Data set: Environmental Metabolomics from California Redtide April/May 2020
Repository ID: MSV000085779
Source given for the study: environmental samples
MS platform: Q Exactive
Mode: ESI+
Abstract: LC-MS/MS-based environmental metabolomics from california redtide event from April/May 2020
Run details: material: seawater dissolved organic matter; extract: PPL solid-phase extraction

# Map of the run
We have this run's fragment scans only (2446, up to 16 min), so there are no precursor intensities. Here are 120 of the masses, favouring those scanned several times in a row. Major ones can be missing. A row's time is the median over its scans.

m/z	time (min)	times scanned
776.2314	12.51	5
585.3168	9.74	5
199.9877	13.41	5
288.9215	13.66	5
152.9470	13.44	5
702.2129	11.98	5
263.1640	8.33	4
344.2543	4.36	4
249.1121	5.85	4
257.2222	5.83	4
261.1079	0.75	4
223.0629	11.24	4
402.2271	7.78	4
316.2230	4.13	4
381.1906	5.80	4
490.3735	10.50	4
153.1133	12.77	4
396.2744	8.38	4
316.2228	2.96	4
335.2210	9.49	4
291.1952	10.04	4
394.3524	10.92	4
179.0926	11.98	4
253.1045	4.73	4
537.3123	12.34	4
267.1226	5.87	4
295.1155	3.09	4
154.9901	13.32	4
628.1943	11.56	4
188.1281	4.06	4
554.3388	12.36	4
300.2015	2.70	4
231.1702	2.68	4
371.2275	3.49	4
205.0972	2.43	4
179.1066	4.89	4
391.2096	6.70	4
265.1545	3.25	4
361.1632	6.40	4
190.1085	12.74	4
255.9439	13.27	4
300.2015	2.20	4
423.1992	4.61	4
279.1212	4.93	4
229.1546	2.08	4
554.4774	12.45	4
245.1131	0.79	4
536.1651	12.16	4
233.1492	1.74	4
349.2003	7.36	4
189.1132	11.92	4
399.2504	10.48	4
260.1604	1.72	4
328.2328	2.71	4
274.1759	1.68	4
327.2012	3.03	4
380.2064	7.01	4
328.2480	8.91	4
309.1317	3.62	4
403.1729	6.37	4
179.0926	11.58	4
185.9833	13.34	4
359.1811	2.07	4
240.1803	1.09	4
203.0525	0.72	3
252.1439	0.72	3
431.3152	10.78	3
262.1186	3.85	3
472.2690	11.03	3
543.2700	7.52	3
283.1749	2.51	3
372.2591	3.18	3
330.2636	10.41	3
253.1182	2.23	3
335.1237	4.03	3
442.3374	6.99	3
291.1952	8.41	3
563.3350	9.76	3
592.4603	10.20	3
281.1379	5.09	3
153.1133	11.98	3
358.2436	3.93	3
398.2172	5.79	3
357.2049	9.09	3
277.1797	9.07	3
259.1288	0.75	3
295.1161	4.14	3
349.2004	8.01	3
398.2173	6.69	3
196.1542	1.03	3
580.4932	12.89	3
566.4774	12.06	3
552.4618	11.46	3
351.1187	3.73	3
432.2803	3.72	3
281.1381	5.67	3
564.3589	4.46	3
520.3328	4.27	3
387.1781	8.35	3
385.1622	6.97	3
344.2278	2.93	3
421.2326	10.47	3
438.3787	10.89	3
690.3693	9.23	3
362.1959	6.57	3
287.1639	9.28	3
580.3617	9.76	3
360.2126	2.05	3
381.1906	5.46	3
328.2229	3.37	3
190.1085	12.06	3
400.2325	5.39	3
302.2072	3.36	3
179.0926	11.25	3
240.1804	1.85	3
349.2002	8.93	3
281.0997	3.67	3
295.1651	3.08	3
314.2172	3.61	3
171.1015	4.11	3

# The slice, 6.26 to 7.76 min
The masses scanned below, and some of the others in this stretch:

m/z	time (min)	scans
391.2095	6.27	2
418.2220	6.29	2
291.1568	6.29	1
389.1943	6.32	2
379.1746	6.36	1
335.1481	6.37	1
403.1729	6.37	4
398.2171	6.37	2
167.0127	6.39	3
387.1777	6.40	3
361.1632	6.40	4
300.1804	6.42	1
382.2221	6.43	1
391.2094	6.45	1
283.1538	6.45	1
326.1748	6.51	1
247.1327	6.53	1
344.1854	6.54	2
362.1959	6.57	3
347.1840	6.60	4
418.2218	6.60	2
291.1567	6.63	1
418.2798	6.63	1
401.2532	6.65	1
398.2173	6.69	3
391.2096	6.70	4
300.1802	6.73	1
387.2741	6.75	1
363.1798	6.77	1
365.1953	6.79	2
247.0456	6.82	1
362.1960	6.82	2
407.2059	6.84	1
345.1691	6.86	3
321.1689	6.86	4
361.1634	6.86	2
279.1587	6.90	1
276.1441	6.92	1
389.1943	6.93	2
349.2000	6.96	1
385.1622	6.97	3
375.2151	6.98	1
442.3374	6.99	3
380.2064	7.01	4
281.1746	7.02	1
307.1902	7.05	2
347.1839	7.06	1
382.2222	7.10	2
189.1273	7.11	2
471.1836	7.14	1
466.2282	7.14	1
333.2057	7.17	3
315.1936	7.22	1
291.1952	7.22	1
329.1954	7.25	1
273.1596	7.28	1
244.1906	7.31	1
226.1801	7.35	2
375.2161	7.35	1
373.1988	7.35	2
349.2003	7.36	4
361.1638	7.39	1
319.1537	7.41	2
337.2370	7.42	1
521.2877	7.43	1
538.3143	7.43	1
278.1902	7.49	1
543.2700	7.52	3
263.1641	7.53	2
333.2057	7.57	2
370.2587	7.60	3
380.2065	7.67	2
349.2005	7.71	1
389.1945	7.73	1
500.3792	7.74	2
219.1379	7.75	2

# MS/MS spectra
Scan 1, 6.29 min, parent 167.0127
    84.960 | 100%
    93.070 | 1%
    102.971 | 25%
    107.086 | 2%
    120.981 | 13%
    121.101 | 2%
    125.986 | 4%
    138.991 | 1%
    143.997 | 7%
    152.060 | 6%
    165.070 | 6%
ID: Reads as inorganic or metal-containing ion.

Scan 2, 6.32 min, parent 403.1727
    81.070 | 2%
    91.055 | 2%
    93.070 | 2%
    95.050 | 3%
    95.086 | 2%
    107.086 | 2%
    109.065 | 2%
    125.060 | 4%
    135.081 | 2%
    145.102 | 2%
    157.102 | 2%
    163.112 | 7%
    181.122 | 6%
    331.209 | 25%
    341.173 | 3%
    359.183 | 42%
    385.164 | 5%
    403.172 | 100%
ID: C20H28NaO7+; most likely C20H28O7 as [M+Na]+. No structure assigned.
Peak assignments:
  81.070 = C6H9+
  91.055 = C7H7+
  93.070 = C7H9+
  95.050 = C6H7O+
  95.086 = C7H11+
  107.086 = C8H11+
  109.065 = C7H9O+
  125.060 = C7H9O2+
  157.102 = C12H13+
  163.112 = C11H15O+
  181.122 = C11H17O2+
  341.173 = C19H26NaO4+
  359.183 = C19H28NaO5+
  385.164 = C20H26NaO6+
  403.172 = precursor

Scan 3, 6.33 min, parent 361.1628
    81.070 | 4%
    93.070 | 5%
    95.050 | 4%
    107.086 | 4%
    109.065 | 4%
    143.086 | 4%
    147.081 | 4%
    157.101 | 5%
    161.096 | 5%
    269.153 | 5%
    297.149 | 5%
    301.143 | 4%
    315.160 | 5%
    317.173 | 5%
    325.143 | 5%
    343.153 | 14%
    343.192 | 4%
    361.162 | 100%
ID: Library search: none. Formula candidates: C12H29N2O8S+ 0.41. Losses from the precursor: H2O to 343.153, 2 H2O to 325.143, CO2 to 317.173, C2H4O2 to 301.143. By mass alone: 143.086 C11H11+, 109.065 C7H9O+, 107.086 C8H11+, 95.050 C6H7O+, 93.070 C7H9+, 81.070 C6H9+.

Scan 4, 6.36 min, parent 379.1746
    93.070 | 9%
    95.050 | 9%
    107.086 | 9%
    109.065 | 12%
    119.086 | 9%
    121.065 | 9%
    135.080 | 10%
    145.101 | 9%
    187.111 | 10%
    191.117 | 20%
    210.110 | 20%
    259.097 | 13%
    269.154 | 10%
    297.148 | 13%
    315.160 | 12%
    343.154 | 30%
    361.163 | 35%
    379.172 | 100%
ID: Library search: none. No formula scored well. Losses from the precursor: 2 H2O to 343.154, CH2O2 + H2O to 315.160. By mass alone: 121.065 C8H9O+, 119.086 C9H11+, 109.065 C7H9O+, 107.086 C8H11+, 95.050 C6H7O+, 93.070 C7H9+.

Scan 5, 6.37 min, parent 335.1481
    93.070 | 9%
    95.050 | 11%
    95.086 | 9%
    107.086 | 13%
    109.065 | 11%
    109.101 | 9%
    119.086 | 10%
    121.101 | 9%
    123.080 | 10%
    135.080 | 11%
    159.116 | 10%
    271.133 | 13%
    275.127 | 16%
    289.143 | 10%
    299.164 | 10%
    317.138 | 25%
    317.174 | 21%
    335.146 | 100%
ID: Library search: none. No formula scored well. Losses from the precursor: H2O to 317.138, CH2O2 to 289.143, C2H4O2 to 275.127, CH2O2 + H2O to 271.133. By mass alone: 119.086 C9H11+, 109.101 C8H13+, 109.065 C7H9O+, 107.086 C8H11+, 95.086 C7H11+, 95.050 C6H7O+, 93.070 C7H9+.

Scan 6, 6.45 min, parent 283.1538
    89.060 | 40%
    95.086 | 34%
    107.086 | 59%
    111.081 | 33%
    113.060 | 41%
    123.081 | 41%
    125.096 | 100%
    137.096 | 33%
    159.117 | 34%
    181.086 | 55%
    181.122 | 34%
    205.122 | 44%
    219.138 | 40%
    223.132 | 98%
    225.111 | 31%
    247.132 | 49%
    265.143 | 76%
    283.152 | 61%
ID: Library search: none. No formula scored well. Losses from the precursor: H2O to 265.143, 2 H2O to 247.132, C2H4O2 to 223.132, CH2O2 + H2O to 219.138. By mass alone: 137.096 C9H13O+, 125.096 C8H13O+, 113.060 C6H9O2+, 111.081 C7H11O+, 107.086 C8H11+, 95.086 C7H11+, 89.060 C4H9O2+. Often a marker: 89.060 (polyethylene glycol unit); isomers are possible.

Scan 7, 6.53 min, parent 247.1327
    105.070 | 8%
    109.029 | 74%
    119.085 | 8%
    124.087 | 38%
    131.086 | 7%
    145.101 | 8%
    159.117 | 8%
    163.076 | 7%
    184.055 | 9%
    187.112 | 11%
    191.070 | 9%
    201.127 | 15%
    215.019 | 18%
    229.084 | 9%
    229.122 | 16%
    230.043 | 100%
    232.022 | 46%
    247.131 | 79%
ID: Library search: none. No formula scored well. Losses from the precursor: H2O to 229.122, CH2O2 to 201.127, C2H4O2 to 187.112. By mass alone: 159.117 C12H15+, 131.086 C10H11+, 124.087 C6H10N3+, 119.085 C9H11+, 109.029 C6H5O2+, 105.070 C8H9+.

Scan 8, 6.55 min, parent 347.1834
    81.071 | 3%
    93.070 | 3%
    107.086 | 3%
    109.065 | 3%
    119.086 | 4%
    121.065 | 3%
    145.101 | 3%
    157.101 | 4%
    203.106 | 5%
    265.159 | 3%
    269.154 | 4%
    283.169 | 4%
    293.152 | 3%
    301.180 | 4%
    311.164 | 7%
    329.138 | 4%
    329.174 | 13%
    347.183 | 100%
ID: Best ion formula, uncertain: C18H28NaO5+. Another ion of the same compound would help confirm this.
Peak assignments:
  81.071 = C6H9+
  93.070 = C7H9+
  107.086 = C8H11+
  109.065 = C7H9O+
  119.086 = C9H11+
  121.065 = C8H9O+
  157.101 = C12H13+
  203.106 = C13H15O2+
  269.154 = C18H21O2+
  347.183 = precursor

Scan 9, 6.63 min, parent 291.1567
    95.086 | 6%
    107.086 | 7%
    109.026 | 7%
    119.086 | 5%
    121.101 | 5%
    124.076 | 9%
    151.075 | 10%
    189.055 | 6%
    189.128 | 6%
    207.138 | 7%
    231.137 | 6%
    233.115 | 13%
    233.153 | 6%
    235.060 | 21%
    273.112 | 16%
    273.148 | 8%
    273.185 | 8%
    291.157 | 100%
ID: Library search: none. No formula scored well. By mass alone: 124.076 C7H10NO+, 119.086 C9H11+, 107.086 C8H11+, 95.086 C7H11+.

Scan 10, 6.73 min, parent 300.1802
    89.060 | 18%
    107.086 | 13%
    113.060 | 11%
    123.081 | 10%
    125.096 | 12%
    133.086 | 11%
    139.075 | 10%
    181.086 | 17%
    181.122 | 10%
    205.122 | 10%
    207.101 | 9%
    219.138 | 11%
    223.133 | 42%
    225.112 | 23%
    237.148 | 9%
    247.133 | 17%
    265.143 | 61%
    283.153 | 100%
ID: C15H26NO5+; most likely C15H22O5 as [M+NH4]+. No structure assigned.
Peak assignments:
  89.060 = C4H9O2+
  107.086 = C8H11+
  113.060 = C6H9O2+
  125.096 = C8H13O+
  139.075 = C8H11O2+
  181.086 = C10H13O3+
  181.122 = C11H17O2+
  205.122 = C13H17O2+
  207.101 = C12H15O3+
  219.138 = C14H19O2+
  223.133 = C13H19O3+
  225.112 = C12H17O4+
  237.148 = C14H21O3+
  247.133 = C15H19O3+
  265.143 = C15H21O4+

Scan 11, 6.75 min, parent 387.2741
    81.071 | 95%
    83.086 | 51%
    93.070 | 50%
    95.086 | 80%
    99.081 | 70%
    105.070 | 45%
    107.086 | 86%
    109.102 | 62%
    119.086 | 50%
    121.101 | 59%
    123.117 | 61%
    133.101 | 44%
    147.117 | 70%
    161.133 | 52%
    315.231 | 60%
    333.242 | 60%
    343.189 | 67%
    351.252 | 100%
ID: C21H39O6+; most likely C21H38O6 as [M+H]+. No structure assigned.
Peak assignments:
  81.071 = C6H9+
  83.086 = C6H11+
  93.070 = C7H9+
  95.086 = C7H11+
  99.081 = C6H11O+
  105.070 = C8H9+
  107.086 = C8H11+
  109.102 = C8H13+
  119.086 = C9H11+
  123.117 = C9H15+
  147.117 = C11H15+
  161.133 = C12H17+
  333.242 = C21H33O3+

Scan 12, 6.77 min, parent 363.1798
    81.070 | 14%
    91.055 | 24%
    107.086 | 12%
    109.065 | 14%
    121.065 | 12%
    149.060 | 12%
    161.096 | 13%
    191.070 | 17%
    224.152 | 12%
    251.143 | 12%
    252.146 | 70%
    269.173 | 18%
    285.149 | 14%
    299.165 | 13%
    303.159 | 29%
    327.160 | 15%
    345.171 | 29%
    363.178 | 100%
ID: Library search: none. No formula scored well. Losses from the precursor: 2 H2O to 327.160, C2H4O2 to 303.159, CH2O2 + H2O to 299.165. By mass alone: 121.065 C8H9O+, 109.065 C7H9O+, 107.086 C8H11+, 91.055 C7H7+, 81.070 C6H9+. Often a marker: 91.055 (benzyl or tropylium); isomers are possible.

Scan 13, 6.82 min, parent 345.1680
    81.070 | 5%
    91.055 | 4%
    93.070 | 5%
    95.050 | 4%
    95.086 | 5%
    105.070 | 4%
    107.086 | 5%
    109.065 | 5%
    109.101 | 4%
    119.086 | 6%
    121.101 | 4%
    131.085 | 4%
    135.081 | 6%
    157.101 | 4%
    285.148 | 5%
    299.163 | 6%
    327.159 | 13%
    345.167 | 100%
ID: Best ion formula, uncertain: C18H26NaO5+. Another ion of the same compound would help confirm this.
Peak assignments:
  81.070 = C6H9+
  91.055 = C7H7+
  93.070 = C7H9+
  95.050 = C6H7O+
  95.086 = C7H11+
  105.070 = C8H9+
  107.086 = C8H11+
  109.065 = C7H9O+
  109.101 = C8H13+
  119.086 = C9H11+
  131.085 = C10H11+
  157.101 = C12H13+
  285.148 = C18H21O3+
  345.167 = precursor

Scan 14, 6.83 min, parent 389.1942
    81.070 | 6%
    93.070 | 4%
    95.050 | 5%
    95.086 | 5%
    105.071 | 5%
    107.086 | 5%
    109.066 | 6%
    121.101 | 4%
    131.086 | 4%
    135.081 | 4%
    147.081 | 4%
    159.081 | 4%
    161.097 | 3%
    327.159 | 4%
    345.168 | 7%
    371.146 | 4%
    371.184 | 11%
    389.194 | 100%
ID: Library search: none. No formula scored well. Losses from the precursor: H2O to 371.184. By mass alone: 131.086 C10H11+, 107.086 C8H11+, 95.086 C7H11+, 95.050 C6H7O+, 93.070 C7H9+, 81.070 C6H9+.

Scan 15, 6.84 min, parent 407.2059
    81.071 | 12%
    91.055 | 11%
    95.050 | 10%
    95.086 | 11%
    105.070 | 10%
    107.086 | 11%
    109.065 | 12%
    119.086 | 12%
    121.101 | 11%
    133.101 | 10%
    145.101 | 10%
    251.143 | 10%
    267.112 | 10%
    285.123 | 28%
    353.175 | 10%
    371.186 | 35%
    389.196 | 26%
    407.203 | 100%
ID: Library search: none. No formula scored well. Losses from the precursor: H2O to 389.196, 2 H2O to 371.186, 3 H2O to 353.175. By mass alone: 119.086 C9H11+, 109.065 C7H9O+, 107.086 C8H11+, 105.070 C8H9+, 95.086 C7H11+, 95.050 C6H7O+, 91.055 C7H7+. Often a marker: 91.055 (benzyl or tropylium); isomers are possible.

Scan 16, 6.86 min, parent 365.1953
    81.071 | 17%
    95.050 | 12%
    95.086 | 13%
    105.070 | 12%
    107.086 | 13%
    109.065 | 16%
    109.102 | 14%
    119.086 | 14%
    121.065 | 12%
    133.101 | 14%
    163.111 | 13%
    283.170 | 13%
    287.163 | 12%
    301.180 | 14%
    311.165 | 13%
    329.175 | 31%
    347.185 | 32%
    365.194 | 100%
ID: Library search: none. No formula scored well. Losses from the precursor: H2O to 347.185, 2 H2O to 329.175, 3 H2O to 311.165, CH2O2 + H2O to 301.180. By mass alone: 121.065 C8H9O+, 119.086 C9H11+, 109.102 C8H13+, 109.065 C7H9O+, 107.086 C8H11+, 105.070 C8H9+, 95.086 C7H11+, 95.050 C6H7O+.

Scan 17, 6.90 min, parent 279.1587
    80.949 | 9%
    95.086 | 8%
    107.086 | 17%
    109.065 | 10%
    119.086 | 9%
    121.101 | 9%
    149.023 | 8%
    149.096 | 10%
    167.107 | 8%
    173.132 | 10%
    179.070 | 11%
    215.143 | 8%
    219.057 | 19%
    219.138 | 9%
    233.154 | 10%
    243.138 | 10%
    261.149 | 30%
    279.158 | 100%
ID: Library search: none. No formula scored well. Losses from the precursor: H2O to 261.149, 2 H2O to 243.138, CH2O2 to 233.154, C2H4O2 to 219.138. By mass alone: 173.132 C13H17+, 149.096 C10H13O+, 119.086 C9H11+, 109.065 C7H9O+, 107.086 C8H11+, 95.086 C7H11+.

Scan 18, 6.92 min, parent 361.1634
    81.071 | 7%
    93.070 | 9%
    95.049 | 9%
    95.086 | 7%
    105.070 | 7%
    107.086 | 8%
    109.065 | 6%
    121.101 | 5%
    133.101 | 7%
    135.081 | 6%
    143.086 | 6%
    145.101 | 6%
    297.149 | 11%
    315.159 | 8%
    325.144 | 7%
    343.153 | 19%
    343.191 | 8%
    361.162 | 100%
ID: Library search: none. No formula scored well. Losses from the precursor: H2O to 343.153, 2 H2O to 325.144, CH2O2 to 315.159, CH2O2 + H2O to 297.149. By mass alone: 143.086 C11H11+, 109.065 C7H9O+, 107.086 C8H11+, 105.070 C8H9+, 95.086 C7H11+, 95.049 C6H7O+, 93.070 C7H9+.

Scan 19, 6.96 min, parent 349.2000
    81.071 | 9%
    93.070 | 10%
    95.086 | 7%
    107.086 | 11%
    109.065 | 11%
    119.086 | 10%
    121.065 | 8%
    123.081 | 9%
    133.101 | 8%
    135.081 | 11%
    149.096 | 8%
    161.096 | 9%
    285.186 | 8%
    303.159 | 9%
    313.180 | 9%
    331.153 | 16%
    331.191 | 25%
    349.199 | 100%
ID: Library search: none. No formula scored well. Losses from the precursor: H2O to 331.191, 2 H2O to 313.180, C2H6O to 303.159, CH2O2 + H2O to 285.186. By mass alone: 149.096 C10H13O+, 121.065 C8H9O+, 119.086 C9H11+, 109.065 C7H9O+, 107.086 C8H11+, 95.086 C7H11+, 93.070 C7H9+.

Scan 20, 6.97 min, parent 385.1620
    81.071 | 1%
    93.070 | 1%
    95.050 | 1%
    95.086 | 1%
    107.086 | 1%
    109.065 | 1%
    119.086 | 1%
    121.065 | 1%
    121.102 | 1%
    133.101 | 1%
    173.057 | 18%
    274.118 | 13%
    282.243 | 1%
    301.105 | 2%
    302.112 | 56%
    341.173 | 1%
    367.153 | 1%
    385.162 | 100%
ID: Best ion formula, uncertain: C20H26NaO6+.
Peak assignments:
  173.057 = C9H10NaO2+
  274.118 = C14H19NaO4+•
  302.112 = C15H19NaO5+•
  385.162 = precursor

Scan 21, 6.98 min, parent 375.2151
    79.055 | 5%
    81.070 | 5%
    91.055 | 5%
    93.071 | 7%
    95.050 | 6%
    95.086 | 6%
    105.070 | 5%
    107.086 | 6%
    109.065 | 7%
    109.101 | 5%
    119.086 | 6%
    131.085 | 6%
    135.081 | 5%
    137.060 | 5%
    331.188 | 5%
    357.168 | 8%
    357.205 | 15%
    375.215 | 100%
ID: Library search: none. No formula scored well. Losses from the precursor: H2O to 357.205. By mass alone: 119.086 C9H11+, 109.101 C8H13+, 109.065 C7H9O+, 107.086 C8H11+, 105.070 C8H9+, 95.086 C7H11+, 95.050 C6H7O+, 81.070 C6H9+, 79.055 C6H7+.

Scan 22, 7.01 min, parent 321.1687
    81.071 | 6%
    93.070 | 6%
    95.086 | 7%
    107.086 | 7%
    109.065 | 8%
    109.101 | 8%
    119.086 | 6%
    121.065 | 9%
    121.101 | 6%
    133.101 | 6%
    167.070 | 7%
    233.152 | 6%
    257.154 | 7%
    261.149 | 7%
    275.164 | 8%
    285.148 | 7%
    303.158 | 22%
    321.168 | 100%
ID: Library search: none. No formula scored well. Losses from the precursor: H2O to 303.158, CH2O2 to 275.164, C2H4O2 to 261.149, CH2O2 + H2O to 257.154. By mass alone: 121.065 C8H9O+, 119.086 C9H11+, 109.101 C8H13+, 109.065 C7H9O+, 107.086 C8H11+, 95.086 C7H11+, 93.070 C7H9+.

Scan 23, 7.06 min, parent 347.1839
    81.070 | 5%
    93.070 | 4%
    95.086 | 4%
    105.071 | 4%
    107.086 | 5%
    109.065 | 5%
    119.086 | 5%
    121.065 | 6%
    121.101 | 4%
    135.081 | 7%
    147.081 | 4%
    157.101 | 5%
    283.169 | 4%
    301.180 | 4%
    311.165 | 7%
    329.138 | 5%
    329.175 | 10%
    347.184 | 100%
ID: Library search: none. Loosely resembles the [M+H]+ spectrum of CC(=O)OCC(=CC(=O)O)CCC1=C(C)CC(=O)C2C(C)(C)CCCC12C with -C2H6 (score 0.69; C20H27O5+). Formula candidates: C15H28ClN4O3+ 0.13. Losses from the precursor: H2O to 329.175, 2 H2O to 311.165, CH2O2 + H2O to 283.169. By mass alone: 157.101 C12H13+, 121.065 C8H9O+, 119.086 C9H11+, 109.065 C7H9O+, 107.086 C8H11+, 95.086 C7H11+, 93.070 C7H9+, 81.070 C6H9+.

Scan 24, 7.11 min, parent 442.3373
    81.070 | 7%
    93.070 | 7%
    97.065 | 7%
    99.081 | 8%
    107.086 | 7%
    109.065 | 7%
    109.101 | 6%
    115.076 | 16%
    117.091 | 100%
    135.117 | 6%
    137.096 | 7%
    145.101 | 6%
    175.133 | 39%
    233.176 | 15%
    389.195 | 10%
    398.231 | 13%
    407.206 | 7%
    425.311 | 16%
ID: Tentatively PPG (7), CC(O)COC(C)COC(C)COC(C)COC(C)COC(C)COC(C)CO (C21H44O8, [M+NH4]+). Class: Organooxygen compounds.
Chance of each structure for C21H44O8 [M+NH4]+:
  PPG (7), CC(O)COC(C)COC(C)COC(C)COC(C)COC(C)COC(C)CO: 0.68
  CC(O)COCC(C)OCC(C)OCC(C)OCC(C)OCC(C)OCC(C)O: 0.04
  none of these: 0.28
Peak assignments:
  81.070 = C6H9+
  93.070 = C7H9+
  97.065 = C6H9O+
  99.081 = C6H11O+
  107.086 = C8H11+
  109.065 = C7H9O+
  109.101 = C8H13+
  115.076 = C6H11O2+
  117.091 = C6H13O2+
  135.117 = C10H15+
  137.096 = C9H13O+
  175.133 = C9H19O3+
  233.176 = C12H25O4+
  425.311 = C21H45O8+

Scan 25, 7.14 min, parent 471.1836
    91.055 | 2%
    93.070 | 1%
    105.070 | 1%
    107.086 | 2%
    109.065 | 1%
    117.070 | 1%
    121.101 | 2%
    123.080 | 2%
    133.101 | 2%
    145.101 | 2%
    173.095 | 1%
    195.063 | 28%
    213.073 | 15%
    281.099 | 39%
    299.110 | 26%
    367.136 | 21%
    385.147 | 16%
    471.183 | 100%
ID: Likely CC(O)CC(=O)OC(C)CC(=O)OC(C)CC(=O)OC(C)CC(=O)OC(C)CC(=O)O (C20H32O11, [M+Na]+). Class: Carboxylic acids and derivatives.
Chance of each structure for C20H32O11 [M+Na]+:
  CC(O)CC(=O)OC(C)CC(=O)OC(C)CC(=O)OC(C)CC(=O)OC(C)CC(=O)O: 0.77
  none of these: 0.23
Peak assignments:
  91.055 = C7H7+
  107.086 = C8H11+
  195.063 = C8H12NaO4+
  213.073 = C8H14NaO5+
  281.099 = C12H18NaO6+
  299.110 = C12H20NaO7+
  367.136 = C16H24NaO8+
  385.147 = C16H26NaO9+
  471.183 = precursor

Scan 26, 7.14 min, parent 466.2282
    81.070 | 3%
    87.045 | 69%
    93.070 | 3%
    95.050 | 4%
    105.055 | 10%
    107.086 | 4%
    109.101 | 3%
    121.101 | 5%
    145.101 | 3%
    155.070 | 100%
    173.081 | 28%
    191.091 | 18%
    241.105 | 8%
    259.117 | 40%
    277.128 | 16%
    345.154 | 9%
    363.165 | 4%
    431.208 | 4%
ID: Appears at about the same time as scan 25, and the two masses fit one molecule, C20H32O11, as [M+Na]+ there and [M+NH4]+ here. Likely CC(O)CC(=O)OC(C)CC(=O)OC(C)CC(=O)OC(C)CC(=O)OC(C)CC(=O)O (C20H32O11, [M+NH4]+). Class: Carboxylic acids and derivatives.
Chance of each structure for C20H32O11 [M+NH4]+:
  CC(O)CC(=O)OC(C)CC(=O)OC(C)CC(=O)OC(C)CC(=O)OC(C)CC(=O)O: 0.72
  none of these: 0.28
Peak assignments:
  87.045 = C4H7O2+
  105.055 = C4H9O3+
  107.086 = C8H11+
  155.070 = C8H11O3+
  173.081 = C8H13O4+
  191.091 = C8H15O5+
  259.117 = C12H19O6+
  345.154 = C16H25O8+
  363.165 = C16H27O9+

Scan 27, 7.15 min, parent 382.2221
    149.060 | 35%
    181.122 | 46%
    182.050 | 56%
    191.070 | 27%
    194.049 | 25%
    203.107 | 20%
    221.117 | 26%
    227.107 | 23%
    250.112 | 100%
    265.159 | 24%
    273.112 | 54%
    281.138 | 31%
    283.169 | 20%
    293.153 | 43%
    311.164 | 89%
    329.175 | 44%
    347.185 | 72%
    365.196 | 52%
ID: C20H32NO6+; most likely C20H28O6 as [M+NH4]+. No structure assigned.
Peak assignments:
  149.060 = C9H9O2+
  181.122 = C11H17O2+
  191.070 = C11H11O3+
  203.107 = C13H15O2+
  221.117 = C13H17O3+
  265.159 = C19H21O+
  281.138 = C15H21O5+
  283.169 = C19H23O2+
  293.153 = C20H21O2+
  311.164 = C20H23O3+
  329.175 = C20H25O4+
  347.185 = C20H27O5+
  365.196 = C20H29O6+

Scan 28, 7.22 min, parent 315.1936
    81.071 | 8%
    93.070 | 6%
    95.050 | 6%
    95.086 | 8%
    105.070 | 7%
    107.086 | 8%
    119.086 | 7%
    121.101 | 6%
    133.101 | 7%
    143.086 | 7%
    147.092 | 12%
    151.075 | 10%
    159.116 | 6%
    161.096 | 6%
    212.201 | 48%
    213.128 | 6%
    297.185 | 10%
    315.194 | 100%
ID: Composition C18H28NaO3+; not identified further. Another ion of the same compound would help confirm this.
Peak assignments:
  81.071 = C6H9+
  93.070 = C7H9+
  95.050 = C6H7O+
  95.086 = C7H11+
  105.070 = C8H9+
  107.086 = C8H11+
  119.086 = C9H11+
  143.086 = C11H11+
  151.075 = C9H11O2+
  159.116 = C12H15+
  161.096 = C11H13O+
  213.128 = C15H17O+
  315.194 = precursor

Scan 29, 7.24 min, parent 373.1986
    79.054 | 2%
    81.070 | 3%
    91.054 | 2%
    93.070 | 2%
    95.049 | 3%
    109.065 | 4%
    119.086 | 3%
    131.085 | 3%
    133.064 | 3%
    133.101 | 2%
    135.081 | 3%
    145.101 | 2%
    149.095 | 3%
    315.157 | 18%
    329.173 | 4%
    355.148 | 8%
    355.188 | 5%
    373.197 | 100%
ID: Best ion formula, uncertain: C20H30NaO5+.
Peak assignments:
  79.054 = C6H7+
  81.070 = C6H9+
  91.054 = C7H7+
  93.070 = C7H9+
  95.049 = C6H7O+
  109.065 = C7H9O+
  119.086 = C9H11+
  131.085 = C10H11+
  133.064 = C9H9O+
  315.157 = C17H24NaO4+
  329.173 = C18H26NaO4+
  355.188 = C20H28NaO4+
  373.197 = precursor

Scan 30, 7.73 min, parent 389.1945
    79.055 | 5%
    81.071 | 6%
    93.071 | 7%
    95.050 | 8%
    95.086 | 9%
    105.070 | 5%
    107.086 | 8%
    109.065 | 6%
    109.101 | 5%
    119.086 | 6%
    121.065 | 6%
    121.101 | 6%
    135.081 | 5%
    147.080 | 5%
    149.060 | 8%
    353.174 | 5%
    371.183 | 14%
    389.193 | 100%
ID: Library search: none. No formula scored well. Losses from the precursor: 2 H2O to 353.174. By mass alone: 121.065 C8H9O+, 119.086 C9H11+, 109.101 C8H13+, 109.065 C7H9O+, 107.086 C8H11+, 105.070 C8H9+, 95.050 C6H7O+.

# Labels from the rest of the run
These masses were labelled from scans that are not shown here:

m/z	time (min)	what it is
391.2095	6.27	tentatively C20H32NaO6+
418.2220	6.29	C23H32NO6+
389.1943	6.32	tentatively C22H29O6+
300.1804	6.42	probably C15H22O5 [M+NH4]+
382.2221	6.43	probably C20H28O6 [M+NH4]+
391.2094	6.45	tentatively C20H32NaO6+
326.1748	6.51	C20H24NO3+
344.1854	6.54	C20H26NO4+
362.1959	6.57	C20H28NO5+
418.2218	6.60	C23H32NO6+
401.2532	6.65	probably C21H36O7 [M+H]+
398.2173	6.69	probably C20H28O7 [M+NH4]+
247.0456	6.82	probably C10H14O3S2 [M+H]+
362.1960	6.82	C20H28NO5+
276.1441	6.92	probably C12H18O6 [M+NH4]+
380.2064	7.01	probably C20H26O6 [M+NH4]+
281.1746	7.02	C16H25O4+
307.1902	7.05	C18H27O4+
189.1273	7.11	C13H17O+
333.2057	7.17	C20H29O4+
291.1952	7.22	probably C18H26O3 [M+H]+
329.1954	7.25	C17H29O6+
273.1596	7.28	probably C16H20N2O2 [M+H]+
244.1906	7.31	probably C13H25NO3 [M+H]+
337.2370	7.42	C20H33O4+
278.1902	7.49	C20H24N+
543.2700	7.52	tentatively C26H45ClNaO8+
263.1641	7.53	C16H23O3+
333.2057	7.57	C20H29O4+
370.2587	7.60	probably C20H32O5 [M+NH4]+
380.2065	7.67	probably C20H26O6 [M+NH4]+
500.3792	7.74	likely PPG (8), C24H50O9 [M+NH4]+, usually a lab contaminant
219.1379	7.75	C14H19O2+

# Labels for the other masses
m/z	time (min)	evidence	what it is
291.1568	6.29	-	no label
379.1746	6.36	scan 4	no label
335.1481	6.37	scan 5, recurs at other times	no label (perhaps background, or a peak's tail)
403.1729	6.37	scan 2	probably C20H28O7 [M+Na]+
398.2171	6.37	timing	probably [M+NH4]+ of the molecule that gives 403.1729 (C20H28O7)
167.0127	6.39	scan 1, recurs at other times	probably an inorganic or metal-containing ion (perhaps background, or a peak's tail)
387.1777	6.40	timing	probably [M+Na]+ of the molecule that gives 382.2221 (C20H28O6)
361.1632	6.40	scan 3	no label
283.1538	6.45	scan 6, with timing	probably [M+H]+ of the molecule that gives 300.1804 (C15H22O5)
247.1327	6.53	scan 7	no label
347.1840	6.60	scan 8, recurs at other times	tentatively C18H28NaO5+ (perhaps background, or a peak's tail)
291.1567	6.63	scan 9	no label
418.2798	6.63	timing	probably [M+NH4]+ of the molecule that gives 401.2532 (C21H36O7)
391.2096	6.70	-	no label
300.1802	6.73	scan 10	probably C15H22O5 [M+NH4]+
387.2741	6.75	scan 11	probably C21H38O6 [M+H]+
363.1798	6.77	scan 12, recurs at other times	no label (perhaps background, or a peak's tail)
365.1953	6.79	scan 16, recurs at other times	no label (perhaps background, or a peak's tail)
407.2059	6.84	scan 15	no label
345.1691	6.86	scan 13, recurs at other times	tentatively C18H26NaO5+ (perhaps background, or a peak's tail)
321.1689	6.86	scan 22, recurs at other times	no label (perhaps background, or a peak's tail)
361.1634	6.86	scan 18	no label
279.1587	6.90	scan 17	no label
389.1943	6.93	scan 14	no label
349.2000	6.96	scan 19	no label
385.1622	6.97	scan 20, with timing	probably [M+Na]+ of the molecule that gives 380.2064 (C20H26O6)
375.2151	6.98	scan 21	no label
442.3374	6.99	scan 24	tentatively PPG (7), C21H44O8 [M+NH4]+, usually a lab contaminant
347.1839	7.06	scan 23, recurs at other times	no label (perhaps background, or a peak's tail)
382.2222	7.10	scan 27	probably C20H28O6 [M+NH4]+
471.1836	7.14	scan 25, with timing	probably [M+Na]+ of the molecule that gives 466.2282 (C20H32O11)
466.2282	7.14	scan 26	likely CC(O)CC(=O)OC(C)CC(=O)OC(C)CC(=O)OC(C)CC(=O)OC(C)CC(=O)O, C20H32O11 [M+NH4]+
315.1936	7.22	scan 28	probably C18H28NaO3+
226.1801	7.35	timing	probably [M+H-H2O]+ of the molecule that gives 244.1906 (C13H25NO3)
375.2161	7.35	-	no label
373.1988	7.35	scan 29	tentatively C20H30NaO5+
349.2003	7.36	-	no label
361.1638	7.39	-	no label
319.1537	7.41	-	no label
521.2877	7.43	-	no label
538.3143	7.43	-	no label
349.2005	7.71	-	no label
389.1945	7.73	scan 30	no label

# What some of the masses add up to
- At 6.37 min, 2 masses probably come from one molecule, C20H28O7: 403.1729 [M+Na]+ and 398.2171 [M+NH4]+.
- At 6.42 min, 2 masses probably come from one molecule, C15H22O5: 300.1804 [M+NH4]+ and 283.1538 [M+H]+.
- At 6.43 min, 2 masses probably come from one molecule, C20H28O6: 382.2221 [M+NH4]+ and 387.1777 [M+Na]+.
- At 6.65 min, 2 masses probably come from one molecule, C21H36O7: 401.2532 [M+H]+ and 418.2798 [M+NH4]+.
- At 7.01 min, 2 masses probably come from one molecule, C20H26O6: 380.2064 [M+NH4]+ and 385.1622 [M+Na]+.
- At 7.14 min, 2 masses probably come from one molecule, likely CC(O)CC(=O)OC(C)CC(=O)OC(C)CC(=O)OC(C)CC(=O)OC(C)CC(=O)O (C20H32O11): 466.2282 [M+NH4]+ and 471.1836 [M+Na]+.
- At 7.31 min, 2 masses probably come from one molecule, C13H25NO3: 244.1906 [M+H]+ and 226.1801 [M+H-H2O]+.